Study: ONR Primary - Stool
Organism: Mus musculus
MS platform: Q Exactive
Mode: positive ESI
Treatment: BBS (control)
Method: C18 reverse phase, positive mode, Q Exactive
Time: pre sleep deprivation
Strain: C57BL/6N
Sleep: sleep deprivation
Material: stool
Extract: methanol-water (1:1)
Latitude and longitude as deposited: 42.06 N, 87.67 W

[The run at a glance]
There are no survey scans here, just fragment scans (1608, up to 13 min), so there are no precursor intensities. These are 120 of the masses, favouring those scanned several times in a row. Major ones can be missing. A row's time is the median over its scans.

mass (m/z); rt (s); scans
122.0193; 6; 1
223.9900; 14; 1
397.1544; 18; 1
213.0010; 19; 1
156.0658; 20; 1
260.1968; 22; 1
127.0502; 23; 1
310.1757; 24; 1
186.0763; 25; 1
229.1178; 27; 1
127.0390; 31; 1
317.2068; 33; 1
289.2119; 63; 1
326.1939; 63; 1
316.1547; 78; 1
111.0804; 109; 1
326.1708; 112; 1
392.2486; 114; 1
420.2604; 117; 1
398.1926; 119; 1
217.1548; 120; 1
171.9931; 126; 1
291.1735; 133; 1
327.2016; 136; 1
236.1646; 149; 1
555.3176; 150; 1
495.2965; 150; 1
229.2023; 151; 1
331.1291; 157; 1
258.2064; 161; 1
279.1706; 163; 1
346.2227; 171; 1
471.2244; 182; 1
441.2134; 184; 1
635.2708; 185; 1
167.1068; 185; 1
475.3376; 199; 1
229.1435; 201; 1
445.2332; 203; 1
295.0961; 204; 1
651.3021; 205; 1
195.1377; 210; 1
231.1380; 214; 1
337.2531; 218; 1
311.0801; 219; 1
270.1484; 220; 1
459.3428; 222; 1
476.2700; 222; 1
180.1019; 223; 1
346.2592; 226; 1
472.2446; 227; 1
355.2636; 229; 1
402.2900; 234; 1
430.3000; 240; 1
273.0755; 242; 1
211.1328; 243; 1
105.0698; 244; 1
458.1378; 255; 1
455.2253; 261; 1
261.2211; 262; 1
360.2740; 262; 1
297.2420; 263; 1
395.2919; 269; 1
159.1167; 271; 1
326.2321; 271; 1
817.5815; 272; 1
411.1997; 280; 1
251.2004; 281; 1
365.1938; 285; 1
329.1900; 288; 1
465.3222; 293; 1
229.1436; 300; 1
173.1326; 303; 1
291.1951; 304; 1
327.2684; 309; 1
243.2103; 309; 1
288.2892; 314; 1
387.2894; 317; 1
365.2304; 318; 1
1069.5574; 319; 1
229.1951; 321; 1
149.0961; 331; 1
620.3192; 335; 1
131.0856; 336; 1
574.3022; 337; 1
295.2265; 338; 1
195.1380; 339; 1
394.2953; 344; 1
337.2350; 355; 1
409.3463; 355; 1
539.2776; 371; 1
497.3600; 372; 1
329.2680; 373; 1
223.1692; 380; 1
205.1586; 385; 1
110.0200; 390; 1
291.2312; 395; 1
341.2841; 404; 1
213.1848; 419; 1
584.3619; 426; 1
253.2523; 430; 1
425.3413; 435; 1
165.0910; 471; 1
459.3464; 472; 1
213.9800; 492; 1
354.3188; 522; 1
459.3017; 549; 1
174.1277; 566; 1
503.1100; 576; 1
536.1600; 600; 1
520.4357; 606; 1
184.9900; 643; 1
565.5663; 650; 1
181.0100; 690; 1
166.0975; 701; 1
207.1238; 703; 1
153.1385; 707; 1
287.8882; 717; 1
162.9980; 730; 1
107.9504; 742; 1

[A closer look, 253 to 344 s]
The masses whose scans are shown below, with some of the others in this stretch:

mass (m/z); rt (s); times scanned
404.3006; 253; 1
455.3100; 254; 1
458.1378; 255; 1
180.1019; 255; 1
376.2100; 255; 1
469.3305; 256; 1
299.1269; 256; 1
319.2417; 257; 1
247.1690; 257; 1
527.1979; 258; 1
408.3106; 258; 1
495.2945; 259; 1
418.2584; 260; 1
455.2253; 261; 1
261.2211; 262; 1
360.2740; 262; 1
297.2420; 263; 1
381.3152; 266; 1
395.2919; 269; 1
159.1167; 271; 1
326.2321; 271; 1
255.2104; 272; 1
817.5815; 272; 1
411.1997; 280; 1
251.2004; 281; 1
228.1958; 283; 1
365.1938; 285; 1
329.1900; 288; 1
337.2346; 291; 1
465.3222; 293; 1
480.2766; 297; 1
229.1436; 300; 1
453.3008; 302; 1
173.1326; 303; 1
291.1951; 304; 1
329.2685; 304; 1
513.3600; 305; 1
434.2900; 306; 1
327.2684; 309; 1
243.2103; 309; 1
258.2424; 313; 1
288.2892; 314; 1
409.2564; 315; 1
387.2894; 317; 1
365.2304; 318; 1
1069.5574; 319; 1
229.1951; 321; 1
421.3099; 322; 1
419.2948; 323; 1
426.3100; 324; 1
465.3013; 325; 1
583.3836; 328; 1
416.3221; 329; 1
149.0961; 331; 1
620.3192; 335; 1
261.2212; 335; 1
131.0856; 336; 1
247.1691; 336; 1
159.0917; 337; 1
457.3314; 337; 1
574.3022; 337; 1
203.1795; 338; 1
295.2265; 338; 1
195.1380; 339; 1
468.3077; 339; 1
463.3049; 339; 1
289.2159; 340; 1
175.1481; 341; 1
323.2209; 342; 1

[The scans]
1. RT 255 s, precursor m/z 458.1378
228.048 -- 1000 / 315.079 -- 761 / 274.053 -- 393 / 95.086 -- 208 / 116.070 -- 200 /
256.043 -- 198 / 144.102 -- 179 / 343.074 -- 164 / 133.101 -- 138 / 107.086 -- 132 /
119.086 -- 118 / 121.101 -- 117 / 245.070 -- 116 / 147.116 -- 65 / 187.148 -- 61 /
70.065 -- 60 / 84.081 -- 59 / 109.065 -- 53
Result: Low-mass fragments fit 144.102 C7H14NO2+, 133.101 C10H13+, 116.070 C5H10NO2+, 107.086 C8H11+, 95.086 C7H11+. Formula candidates: C22H24N3O6S+ 0.46. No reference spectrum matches.

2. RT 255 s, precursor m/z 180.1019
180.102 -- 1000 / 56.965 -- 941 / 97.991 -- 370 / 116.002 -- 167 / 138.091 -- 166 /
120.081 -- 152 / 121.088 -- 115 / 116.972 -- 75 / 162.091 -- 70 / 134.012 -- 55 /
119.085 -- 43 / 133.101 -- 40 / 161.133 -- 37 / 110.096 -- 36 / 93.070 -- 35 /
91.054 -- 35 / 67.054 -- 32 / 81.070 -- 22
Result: Precursor loses C2H2O to 138.091, C2H4O2 to 120.081. Ion formula C10H14NO2+; adduct and structure open. Some main peaks are unassigned, so the spectrum may be mixed.

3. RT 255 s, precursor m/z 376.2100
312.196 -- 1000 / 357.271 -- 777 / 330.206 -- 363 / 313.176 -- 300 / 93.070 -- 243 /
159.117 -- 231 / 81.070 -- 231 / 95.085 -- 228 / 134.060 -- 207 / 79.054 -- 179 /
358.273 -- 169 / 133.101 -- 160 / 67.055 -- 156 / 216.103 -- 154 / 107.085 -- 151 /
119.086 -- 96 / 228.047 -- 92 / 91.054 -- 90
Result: Best ion formula, uncertain: C21H30NO5+.

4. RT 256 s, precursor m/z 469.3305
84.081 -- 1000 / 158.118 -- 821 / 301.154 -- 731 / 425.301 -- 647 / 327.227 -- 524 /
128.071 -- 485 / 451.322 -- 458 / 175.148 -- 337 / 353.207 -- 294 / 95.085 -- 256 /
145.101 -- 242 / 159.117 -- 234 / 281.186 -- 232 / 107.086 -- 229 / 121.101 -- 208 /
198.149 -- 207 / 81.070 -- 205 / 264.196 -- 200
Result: Precursor loses H2O to 451.322. Low-mass fragments fit 158.118 C8H16NO2+, 145.101 C11H13+, 128.071 C6H10NO2+, 95.085 C7H11+, 84.081 C5H10N+. Often a marker: 84.081 (lysine or pipecolate immonium); isomers are possible. No formula scored well. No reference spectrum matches.

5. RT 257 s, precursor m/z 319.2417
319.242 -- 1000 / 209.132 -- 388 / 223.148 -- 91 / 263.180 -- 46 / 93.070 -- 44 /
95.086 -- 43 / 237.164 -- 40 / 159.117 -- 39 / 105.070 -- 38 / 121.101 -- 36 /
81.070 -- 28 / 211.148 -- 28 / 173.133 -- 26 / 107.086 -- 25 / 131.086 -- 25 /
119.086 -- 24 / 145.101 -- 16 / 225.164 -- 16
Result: Precursor loses C4H8 to 263.180. Best ion formula, uncertain: C24H31+. This scan alone may not settle the call.

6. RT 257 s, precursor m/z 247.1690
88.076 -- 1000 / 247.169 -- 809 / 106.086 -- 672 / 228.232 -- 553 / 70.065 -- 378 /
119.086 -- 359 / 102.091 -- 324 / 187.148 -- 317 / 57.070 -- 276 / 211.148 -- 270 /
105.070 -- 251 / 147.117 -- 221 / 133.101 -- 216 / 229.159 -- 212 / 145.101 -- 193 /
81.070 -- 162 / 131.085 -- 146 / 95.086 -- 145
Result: Precursor loses H2O to 229.159, 2 H2O to 211.148, C2H4O2 to 187.148. Low-mass fragments fit 147.117 C11H15+, 119.086 C9H11+, 105.070 C8H9+, 70.065 C4H8N+, 57.070 C4H9+. Often a marker: 70.065 (proline immonium); isomers are possible. No formula scored well. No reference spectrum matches.

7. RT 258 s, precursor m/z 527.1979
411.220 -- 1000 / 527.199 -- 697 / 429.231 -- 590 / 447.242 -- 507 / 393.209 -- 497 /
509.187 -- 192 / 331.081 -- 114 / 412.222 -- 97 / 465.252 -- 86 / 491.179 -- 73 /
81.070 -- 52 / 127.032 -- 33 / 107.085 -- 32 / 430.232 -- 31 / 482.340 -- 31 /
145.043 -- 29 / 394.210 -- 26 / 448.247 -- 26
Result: Precursor loses H2O to 509.187, SO3 to 447.242. Low-mass fragments fit 81.070 C6H9+. No formula scored well. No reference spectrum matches.

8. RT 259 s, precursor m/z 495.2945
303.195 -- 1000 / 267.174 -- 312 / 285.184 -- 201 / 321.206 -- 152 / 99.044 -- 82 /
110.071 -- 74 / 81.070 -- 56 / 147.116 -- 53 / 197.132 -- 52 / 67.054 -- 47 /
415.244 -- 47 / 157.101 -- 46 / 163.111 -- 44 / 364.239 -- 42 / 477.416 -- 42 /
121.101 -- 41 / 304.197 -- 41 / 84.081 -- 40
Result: C27H43O8+; most likely C27H42O8 as [M+H]+. No structure assigned. Class: Steroids and steroid derivatives. This scan alone may not settle the call.

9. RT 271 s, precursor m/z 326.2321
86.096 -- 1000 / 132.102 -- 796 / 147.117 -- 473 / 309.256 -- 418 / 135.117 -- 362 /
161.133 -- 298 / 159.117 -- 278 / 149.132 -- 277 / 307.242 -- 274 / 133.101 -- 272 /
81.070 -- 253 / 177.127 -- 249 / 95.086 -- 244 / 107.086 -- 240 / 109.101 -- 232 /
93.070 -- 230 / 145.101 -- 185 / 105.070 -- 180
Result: Best ion formula, uncertain: C18H32NO4+.

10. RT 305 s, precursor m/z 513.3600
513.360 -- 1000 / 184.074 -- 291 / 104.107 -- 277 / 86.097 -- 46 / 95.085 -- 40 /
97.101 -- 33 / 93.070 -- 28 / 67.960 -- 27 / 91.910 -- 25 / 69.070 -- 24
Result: Low-mass fragments fit 104.107 C5H14NO+, 97.101 C7H13+, 95.085 C7H11+, 93.070 C7H9+, 86.097 C5H12N+. Often a marker: 104.107 (choline); isomers are possible. No formula scored well. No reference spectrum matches.

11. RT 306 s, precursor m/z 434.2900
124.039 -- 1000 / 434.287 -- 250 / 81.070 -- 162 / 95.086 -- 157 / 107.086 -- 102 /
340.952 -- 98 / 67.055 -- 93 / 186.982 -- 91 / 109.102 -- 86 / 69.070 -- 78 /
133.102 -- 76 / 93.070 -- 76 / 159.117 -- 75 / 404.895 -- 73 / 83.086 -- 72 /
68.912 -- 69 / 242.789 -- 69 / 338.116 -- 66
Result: Ion formula C25H40NO5+; adduct and structure open.
Ranked candidates for C25H36O5 [M+NH4]+:
- manoalide, CC(=CCCC1=CCC(C2=CC(=O)OC2O)OC1O)CCC1=C(C)CCCC1(C)C: 0.11
- not listed: 0.89

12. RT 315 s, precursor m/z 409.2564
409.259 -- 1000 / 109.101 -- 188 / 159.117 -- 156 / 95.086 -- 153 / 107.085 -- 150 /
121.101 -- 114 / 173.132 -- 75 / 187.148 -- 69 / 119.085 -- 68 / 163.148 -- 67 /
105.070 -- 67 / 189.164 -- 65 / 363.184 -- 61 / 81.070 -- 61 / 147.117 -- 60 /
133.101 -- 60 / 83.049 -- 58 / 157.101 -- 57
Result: Level 4: C23H36O6 | [M+H]+.

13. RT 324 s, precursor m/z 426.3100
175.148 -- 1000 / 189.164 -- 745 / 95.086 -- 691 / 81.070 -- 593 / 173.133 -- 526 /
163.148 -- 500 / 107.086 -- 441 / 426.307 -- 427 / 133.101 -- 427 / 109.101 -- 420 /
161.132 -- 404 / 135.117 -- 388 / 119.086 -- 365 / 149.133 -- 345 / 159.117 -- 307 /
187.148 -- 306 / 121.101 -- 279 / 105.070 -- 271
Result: Level 4: C26H39N3O2 | [M+H]+.

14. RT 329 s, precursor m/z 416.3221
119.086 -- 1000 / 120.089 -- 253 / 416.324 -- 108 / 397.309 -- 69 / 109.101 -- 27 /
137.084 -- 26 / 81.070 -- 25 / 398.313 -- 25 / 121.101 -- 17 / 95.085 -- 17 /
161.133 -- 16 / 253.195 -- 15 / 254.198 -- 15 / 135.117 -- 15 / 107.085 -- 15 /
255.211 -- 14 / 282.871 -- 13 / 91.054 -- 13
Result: Ion formula C27H43O3+; adduct and structure open. What was isolated is the M+1 isotope of that ion.

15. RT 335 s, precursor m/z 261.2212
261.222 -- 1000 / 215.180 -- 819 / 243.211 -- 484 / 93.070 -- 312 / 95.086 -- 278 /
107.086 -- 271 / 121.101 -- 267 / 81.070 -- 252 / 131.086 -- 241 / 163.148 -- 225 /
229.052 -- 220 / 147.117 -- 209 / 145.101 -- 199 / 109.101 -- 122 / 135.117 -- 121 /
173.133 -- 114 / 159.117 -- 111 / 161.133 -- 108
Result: Ion formula C18H29O+; adduct and structure open. Class: Fatty Acyls.

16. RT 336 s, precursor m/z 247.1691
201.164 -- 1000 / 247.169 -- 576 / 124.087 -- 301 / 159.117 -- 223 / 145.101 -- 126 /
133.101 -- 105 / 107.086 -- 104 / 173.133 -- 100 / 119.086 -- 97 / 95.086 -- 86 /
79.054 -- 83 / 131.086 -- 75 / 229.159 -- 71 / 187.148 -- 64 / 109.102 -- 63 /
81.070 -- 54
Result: Ion formula C16H23O2+; adduct and structure open.
Ranked candidates for C16H22O2 [M+H]+:
- C=C1CCCC2(C)CC3OC(=O)C4(CC4)C3CC12: 0.19
- CC1=C2C3OC(=O)C(C)(C)C3CCC2(C)C=CC1: 0.03
- not listed: 0.78

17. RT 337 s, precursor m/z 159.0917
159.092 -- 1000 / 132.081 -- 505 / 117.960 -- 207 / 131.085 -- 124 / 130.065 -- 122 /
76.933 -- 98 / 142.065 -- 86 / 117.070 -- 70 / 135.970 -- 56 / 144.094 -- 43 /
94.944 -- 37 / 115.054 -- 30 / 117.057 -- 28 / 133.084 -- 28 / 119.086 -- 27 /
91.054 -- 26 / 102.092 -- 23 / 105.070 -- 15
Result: Precursor loses NH3 to 142.065, HCN to 132.081. C10H11N2+; most likely C10H10N2 as [M+H]+. No structure assigned.

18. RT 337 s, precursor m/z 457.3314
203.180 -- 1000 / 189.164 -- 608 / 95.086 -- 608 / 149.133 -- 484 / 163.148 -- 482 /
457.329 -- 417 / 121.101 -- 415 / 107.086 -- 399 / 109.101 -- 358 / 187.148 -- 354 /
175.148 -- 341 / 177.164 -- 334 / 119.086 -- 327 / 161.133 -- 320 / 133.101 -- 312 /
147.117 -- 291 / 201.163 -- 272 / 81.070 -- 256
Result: Ion formula C29H45O4+; adduct and structure open.

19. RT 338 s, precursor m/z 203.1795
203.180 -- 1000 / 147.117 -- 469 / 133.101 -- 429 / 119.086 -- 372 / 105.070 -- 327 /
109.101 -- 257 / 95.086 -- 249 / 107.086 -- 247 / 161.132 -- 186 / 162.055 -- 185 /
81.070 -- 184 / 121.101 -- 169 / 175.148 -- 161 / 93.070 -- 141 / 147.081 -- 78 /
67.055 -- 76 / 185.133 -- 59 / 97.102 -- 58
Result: Ion formula C15H23+; adduct and structure open.

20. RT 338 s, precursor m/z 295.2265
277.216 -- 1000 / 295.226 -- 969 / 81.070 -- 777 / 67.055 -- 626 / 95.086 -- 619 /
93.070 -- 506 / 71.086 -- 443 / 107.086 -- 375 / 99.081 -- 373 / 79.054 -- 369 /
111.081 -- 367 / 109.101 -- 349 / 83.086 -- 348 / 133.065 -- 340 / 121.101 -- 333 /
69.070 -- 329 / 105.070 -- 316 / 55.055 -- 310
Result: Ion formula C18H31O3+; adduct and structure open.

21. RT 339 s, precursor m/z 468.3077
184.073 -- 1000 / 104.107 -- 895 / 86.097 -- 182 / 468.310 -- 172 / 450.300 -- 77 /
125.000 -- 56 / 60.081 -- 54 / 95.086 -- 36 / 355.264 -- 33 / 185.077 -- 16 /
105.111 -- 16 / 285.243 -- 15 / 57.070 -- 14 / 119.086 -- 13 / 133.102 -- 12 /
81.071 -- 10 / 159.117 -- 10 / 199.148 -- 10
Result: [M+H]+ of LPC 14:0, C22H46NO7P (rule-based lipid annotation).

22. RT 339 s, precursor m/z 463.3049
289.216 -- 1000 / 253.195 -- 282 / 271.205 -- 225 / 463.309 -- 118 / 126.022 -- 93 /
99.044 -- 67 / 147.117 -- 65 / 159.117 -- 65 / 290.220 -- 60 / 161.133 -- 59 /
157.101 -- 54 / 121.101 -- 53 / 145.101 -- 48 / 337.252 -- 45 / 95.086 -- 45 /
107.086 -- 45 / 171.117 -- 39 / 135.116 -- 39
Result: Ion formula C27H43O6+; adduct and structure open. Class: Steroids and steroid derivatives.

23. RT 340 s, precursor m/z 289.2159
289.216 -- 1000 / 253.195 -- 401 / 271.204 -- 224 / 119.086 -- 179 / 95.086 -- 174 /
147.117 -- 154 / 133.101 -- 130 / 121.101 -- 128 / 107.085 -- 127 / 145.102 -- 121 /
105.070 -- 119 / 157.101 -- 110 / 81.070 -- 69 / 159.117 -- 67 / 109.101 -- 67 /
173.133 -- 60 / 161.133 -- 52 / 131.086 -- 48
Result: Ion formula C19H29O2+; adduct and structure open.

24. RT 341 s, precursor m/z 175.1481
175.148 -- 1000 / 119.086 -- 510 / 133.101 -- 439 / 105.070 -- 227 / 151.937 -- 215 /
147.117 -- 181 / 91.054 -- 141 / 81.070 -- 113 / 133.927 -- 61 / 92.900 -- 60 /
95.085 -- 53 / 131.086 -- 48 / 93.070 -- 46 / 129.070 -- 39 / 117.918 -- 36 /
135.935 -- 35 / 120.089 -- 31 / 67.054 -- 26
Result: Ion formula C13H19+; adduct and structure open.

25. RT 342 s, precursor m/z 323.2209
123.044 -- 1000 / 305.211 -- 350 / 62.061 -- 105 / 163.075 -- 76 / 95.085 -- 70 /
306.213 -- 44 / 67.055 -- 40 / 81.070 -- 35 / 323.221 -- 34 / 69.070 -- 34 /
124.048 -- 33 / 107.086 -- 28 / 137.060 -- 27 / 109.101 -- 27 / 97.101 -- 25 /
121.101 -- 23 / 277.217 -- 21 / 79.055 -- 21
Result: Ion formula C19H31O4+; adduct and structure open.

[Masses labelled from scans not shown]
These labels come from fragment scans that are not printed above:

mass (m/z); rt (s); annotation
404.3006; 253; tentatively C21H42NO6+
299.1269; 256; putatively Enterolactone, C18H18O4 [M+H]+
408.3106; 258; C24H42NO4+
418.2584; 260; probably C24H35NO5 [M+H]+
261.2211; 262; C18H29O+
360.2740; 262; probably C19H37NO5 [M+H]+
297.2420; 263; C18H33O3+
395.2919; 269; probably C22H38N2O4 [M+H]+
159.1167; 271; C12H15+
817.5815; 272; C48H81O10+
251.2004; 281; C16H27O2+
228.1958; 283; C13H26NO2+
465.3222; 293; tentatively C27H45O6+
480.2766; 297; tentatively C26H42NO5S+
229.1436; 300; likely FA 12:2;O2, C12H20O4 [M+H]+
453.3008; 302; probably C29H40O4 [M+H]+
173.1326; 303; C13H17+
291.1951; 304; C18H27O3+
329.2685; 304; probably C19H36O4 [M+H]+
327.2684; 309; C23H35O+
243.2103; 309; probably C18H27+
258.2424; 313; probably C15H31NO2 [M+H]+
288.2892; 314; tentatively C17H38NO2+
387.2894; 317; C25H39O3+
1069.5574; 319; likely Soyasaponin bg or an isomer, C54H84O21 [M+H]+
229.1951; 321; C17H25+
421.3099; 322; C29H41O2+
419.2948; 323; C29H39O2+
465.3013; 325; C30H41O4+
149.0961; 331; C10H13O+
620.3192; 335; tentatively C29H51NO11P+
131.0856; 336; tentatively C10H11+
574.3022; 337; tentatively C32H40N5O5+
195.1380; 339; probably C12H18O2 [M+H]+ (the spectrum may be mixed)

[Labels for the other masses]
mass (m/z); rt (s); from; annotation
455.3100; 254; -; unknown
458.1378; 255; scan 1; unknown
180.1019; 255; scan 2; probably C10H14NO2+ (the spectrum may be mixed)
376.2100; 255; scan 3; tentatively C21H30NO5+
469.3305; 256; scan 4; unknown
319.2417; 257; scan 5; tentatively C24H31+
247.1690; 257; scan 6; unknown
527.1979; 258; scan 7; unknown
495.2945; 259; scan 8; probably C27H42O8 [M+H]+
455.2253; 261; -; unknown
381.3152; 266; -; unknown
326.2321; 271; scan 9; tentatively C18H32NO4+
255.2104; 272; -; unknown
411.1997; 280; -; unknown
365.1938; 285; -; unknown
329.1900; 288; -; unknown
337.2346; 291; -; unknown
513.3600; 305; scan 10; unknown
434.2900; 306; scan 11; C25H40NO5+
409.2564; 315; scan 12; probably C23H36O6 [M+H]+
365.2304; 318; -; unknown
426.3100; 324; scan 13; probably C26H39N3O2 [M+H]+
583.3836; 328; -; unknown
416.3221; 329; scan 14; perhaps an isotope peak of C27H43O3+
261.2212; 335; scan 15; C18H29O+
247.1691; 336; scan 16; C16H23O2+
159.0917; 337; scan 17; probably C10H10N2 [M+H]+
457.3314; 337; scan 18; C29H45O4+
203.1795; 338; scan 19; C15H23+
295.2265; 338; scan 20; C18H31O3+
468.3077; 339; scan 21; LPC 14:0, C22H46NO7P [M+H]+
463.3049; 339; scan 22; C27H43O6+
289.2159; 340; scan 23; C19H29O2+
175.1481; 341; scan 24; C13H19+
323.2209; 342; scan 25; C19H31O4+